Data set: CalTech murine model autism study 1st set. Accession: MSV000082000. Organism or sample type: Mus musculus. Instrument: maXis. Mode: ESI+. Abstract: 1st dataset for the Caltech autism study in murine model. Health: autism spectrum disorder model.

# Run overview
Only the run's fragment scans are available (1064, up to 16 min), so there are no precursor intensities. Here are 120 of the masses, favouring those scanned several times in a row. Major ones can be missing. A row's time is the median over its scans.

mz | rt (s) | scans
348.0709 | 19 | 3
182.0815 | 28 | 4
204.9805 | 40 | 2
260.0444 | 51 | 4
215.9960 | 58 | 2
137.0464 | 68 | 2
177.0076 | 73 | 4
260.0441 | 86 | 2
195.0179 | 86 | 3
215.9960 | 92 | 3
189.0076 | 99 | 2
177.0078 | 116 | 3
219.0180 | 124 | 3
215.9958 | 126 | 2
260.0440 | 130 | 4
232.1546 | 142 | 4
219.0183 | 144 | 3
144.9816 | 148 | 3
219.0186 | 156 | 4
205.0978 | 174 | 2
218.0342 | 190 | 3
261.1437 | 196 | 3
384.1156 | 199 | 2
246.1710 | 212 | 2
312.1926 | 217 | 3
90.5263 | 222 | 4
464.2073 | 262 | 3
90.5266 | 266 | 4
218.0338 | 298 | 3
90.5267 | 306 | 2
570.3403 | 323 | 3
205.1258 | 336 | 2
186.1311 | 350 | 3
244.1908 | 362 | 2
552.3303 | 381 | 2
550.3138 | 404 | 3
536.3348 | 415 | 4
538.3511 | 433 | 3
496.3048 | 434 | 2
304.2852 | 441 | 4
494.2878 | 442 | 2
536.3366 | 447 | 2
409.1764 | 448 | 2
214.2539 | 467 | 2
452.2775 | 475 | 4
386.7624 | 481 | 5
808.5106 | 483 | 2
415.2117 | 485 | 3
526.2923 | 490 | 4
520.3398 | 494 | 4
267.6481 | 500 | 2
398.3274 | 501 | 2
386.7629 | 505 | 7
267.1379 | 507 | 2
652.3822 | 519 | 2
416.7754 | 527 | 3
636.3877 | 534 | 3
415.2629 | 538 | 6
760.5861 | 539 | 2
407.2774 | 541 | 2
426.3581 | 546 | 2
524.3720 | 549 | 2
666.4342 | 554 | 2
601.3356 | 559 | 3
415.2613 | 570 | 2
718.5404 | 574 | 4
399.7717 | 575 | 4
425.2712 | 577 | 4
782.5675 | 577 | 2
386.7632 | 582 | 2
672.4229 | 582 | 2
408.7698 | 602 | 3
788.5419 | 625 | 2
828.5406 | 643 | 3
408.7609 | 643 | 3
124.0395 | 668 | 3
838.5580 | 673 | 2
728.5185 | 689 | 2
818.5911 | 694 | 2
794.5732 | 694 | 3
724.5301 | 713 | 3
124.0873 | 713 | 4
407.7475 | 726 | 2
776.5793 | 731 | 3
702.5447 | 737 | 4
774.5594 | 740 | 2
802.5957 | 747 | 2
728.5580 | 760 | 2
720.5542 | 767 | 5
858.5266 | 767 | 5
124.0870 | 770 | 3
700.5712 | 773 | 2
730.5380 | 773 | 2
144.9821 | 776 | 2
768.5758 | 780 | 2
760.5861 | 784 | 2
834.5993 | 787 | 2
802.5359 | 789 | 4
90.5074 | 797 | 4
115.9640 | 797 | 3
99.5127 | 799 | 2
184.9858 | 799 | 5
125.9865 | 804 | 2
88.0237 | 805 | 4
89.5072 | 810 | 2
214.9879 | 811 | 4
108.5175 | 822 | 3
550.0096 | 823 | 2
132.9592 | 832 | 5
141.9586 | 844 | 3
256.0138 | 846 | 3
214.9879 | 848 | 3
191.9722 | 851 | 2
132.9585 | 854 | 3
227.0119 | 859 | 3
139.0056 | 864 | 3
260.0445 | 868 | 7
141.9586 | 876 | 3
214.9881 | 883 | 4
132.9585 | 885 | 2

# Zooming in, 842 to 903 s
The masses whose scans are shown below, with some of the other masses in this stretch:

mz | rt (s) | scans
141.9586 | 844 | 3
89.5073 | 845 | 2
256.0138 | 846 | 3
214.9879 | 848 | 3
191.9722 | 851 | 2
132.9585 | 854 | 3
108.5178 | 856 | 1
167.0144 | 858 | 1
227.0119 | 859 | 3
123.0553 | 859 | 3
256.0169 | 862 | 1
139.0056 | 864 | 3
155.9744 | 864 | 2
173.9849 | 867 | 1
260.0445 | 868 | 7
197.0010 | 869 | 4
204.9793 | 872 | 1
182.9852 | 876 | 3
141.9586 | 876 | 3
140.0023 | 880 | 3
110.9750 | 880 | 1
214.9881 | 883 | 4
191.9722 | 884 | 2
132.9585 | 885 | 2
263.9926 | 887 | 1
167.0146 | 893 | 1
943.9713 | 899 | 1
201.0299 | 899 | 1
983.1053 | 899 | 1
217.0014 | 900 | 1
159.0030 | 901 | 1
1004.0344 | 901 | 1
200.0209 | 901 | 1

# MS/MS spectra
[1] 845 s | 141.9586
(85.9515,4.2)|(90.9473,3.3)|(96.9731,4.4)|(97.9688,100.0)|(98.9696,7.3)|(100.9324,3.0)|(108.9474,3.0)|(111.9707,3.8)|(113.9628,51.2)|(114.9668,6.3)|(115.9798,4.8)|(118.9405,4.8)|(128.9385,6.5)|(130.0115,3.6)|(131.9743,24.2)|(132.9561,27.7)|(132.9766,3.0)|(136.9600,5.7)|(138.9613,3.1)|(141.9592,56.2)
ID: Reads as inorganic or metal-containing ion. Estimated probability 0.80.

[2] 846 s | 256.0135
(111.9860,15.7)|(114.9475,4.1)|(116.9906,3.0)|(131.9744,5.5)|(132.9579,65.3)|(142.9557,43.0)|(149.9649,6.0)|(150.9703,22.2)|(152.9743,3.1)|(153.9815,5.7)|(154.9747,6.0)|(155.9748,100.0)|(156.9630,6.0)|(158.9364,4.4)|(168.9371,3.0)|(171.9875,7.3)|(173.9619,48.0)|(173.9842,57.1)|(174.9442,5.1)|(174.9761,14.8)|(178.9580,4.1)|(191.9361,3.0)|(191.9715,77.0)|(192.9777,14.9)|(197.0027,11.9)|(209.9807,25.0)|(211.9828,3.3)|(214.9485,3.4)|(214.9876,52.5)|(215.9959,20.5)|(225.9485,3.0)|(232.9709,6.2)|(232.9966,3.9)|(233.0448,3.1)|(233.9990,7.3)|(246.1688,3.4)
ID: Reads as inorganic or metal-containing ion. Estimated probability 0.80.

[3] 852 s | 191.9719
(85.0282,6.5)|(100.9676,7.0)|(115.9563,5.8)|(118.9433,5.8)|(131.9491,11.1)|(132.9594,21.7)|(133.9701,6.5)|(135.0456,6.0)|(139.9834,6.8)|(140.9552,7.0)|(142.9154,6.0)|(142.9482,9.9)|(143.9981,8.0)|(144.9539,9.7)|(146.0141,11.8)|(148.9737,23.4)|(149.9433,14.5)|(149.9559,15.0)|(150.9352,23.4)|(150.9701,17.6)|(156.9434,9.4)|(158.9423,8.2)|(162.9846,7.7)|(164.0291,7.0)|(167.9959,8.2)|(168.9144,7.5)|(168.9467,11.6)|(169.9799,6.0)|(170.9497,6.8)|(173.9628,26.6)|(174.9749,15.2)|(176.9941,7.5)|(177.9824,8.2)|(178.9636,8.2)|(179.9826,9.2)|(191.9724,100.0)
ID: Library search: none. No confident formula.

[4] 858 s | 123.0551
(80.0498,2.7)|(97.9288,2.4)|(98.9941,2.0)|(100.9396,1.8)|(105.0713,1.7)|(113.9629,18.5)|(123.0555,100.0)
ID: Ion formula probably C6H7N2O+. This scan alone may not settle the call.

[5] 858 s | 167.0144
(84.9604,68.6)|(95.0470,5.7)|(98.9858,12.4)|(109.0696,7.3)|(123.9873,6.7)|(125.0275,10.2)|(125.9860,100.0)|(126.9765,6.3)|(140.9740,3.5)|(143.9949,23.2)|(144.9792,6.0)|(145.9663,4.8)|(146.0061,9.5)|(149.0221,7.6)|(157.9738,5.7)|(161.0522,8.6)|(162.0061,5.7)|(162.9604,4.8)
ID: Probably not a sample metabolite as such: manganese adduct ion, MnC6H10NO+. Estimated probability 0.63.

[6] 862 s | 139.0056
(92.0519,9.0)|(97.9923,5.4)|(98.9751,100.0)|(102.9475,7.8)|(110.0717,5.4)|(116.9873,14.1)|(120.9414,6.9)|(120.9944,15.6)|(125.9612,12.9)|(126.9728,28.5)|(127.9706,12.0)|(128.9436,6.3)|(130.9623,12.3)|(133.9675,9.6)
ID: Probably not a sample metabolite as such: calcium adduct ion, CaC5H7O2+. Estimated probability 0.55.

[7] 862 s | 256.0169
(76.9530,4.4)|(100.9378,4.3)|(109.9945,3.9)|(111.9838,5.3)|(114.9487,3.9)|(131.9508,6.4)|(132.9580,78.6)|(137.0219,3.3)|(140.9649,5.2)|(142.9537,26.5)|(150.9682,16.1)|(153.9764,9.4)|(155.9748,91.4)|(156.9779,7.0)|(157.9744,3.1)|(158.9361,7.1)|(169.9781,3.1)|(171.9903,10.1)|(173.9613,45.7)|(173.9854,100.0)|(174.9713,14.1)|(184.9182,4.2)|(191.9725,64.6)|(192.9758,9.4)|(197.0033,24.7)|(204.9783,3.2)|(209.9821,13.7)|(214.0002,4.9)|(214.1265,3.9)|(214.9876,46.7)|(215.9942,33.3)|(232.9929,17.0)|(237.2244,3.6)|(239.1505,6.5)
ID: Reads as inorganic or metal-containing ion. Estimated probability 0.80.

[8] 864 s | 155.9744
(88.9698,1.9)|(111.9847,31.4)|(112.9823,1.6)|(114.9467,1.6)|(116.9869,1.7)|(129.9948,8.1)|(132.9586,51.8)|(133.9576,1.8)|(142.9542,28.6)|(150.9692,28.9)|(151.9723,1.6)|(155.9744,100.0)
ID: Reads as inorganic or metal-containing ion. Estimated probability 0.80.

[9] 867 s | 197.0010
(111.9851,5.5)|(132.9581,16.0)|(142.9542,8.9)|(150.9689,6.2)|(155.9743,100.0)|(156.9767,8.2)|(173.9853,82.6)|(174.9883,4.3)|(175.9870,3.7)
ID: Reads as inorganic or metal-containing ion. Estimated probability 0.80.

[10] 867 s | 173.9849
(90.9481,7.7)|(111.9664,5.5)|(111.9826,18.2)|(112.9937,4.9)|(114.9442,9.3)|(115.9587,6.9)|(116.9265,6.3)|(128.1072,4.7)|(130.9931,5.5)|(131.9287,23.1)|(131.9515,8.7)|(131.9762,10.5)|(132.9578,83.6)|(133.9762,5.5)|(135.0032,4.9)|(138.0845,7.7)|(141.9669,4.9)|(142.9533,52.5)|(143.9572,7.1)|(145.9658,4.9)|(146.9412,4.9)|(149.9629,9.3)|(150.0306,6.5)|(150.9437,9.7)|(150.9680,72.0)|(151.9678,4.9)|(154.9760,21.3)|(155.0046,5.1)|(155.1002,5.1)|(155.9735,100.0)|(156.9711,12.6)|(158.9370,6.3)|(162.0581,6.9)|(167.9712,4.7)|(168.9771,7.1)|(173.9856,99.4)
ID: Reads as inorganic or metal-containing ion. Estimated probability 0.80.

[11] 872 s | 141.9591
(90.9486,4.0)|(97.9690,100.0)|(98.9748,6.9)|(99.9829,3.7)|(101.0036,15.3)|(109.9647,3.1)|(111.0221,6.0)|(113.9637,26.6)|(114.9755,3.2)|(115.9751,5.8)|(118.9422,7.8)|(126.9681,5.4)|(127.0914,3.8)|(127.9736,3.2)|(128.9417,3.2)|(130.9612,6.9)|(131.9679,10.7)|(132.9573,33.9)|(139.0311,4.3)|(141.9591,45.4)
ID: Reads as inorganic or metal-containing ion. This scan alone may not settle the call. Estimated probability 0.68.

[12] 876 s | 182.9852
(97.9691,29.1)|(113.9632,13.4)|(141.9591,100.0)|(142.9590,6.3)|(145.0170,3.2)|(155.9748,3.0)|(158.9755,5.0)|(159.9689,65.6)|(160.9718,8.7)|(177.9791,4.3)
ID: Reads as inorganic or metal-containing ion. Estimated probability 0.80.

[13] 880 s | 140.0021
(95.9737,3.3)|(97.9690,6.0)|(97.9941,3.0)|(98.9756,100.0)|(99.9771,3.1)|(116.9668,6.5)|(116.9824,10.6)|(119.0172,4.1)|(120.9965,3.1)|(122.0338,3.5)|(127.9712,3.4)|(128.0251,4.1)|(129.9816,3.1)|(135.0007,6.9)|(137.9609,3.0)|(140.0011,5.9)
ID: Reads as inorganic or metal-containing ion. Estimated probability 0.80.

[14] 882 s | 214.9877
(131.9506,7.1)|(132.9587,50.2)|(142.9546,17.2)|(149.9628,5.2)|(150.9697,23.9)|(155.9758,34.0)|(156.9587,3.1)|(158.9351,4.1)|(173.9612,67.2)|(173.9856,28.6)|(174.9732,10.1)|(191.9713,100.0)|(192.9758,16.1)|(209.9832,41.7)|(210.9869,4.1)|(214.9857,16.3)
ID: Reads as inorganic or metal-containing ion. Estimated probability 0.80.

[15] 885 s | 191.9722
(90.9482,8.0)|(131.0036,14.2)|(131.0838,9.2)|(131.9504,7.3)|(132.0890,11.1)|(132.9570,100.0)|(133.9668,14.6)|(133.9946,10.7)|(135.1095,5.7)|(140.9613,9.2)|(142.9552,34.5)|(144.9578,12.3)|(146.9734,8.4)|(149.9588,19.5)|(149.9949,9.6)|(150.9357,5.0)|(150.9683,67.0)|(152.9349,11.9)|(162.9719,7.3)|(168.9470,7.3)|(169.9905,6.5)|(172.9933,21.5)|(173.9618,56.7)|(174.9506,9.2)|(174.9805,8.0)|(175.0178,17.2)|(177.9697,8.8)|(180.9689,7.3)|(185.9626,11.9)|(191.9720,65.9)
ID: Ion formula probably C5H4Cl2N3O+. This scan alone may not settle the call. Much of the strong signal is not assigned to this ion.

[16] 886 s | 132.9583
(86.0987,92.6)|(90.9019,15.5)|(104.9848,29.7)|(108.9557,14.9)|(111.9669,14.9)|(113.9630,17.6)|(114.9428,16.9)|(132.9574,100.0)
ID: Probably not a sample metabolite as such: iron adduct ion, FeC2H5O3+. This scan alone may not settle the call. Estimated probability 0.95.

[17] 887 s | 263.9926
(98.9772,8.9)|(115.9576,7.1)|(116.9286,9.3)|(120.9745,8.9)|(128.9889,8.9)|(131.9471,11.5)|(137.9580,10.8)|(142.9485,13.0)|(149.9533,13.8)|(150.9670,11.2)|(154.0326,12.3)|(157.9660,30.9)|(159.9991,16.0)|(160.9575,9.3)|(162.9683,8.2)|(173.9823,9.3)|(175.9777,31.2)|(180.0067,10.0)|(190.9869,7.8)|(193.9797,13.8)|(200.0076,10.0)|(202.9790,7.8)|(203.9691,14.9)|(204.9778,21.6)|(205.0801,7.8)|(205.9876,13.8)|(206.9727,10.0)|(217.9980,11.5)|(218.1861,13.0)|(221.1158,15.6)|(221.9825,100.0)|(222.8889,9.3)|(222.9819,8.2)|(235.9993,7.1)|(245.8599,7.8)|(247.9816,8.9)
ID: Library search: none. Candidate ion formulas, none certain: C6H8N3O5P2+ 0.10. Losses from the precursor: C2H2O to 221.9825.

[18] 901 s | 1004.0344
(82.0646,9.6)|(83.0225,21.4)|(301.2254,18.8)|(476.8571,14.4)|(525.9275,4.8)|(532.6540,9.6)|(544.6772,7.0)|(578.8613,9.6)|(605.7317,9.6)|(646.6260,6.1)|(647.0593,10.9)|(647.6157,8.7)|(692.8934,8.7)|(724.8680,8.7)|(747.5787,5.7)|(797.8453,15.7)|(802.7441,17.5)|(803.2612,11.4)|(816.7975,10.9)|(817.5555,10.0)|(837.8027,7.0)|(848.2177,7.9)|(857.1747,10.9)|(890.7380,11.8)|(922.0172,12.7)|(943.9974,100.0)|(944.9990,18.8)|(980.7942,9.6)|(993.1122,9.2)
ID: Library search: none. No confident formula.

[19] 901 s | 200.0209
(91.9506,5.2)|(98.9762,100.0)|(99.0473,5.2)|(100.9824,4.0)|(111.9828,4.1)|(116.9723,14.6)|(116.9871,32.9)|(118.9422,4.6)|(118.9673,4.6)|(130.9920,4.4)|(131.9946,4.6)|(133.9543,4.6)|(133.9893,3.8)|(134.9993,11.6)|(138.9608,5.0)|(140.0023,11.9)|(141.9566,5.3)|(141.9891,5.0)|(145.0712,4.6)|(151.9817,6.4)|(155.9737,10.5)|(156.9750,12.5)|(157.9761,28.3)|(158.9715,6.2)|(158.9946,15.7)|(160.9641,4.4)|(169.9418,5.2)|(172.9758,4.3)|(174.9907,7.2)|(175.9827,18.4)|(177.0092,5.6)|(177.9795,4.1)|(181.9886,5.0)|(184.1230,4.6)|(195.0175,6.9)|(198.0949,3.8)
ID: Reads as inorganic or metal-containing ion. Estimated probability 0.80.

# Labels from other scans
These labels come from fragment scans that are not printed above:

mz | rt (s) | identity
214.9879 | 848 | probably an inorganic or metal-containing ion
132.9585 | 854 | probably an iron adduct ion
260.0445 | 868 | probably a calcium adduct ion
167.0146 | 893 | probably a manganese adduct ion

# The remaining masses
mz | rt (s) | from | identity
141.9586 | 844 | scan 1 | probably an inorganic or metal-containing ion
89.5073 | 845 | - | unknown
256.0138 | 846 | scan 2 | probably an inorganic or metal-containing ion
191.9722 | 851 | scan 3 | unknown
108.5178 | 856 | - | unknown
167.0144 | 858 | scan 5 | probably a manganese adduct ion
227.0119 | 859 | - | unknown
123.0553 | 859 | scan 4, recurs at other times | tentatively C6H7N2O+ (perhaps background, or a peak's tail)
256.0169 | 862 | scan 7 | probably an inorganic or metal-containing ion
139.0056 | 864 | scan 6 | probably a calcium adduct ion
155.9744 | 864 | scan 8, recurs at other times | probably an inorganic or metal-containing ion (perhaps background, or a peak's tail)
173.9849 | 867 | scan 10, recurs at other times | probably an inorganic or metal-containing ion (perhaps background, or a peak's tail)
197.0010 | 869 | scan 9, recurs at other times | probably an inorganic or metal-containing ion (perhaps background, or a peak's tail)
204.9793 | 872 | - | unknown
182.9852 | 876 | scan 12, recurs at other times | probably an inorganic or metal-containing ion (perhaps background, or a peak's tail)
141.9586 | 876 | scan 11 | probably an inorganic or metal-containing ion
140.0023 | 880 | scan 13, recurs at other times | probably an inorganic or metal-containing ion (perhaps background, or a peak's tail)
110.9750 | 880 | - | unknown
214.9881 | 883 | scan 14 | probably an inorganic or metal-containing ion
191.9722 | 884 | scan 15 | tentatively C5H4Cl2N3O+ (the spectrum may be mixed)
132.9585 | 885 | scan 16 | probably an iron adduct ion
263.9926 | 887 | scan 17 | unknown
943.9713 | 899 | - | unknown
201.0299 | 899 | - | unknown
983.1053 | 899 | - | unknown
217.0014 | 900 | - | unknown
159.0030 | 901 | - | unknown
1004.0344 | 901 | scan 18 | unknown
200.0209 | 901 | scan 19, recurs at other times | probably an inorganic or metal-containing ion (perhaps background, or a peak's tail)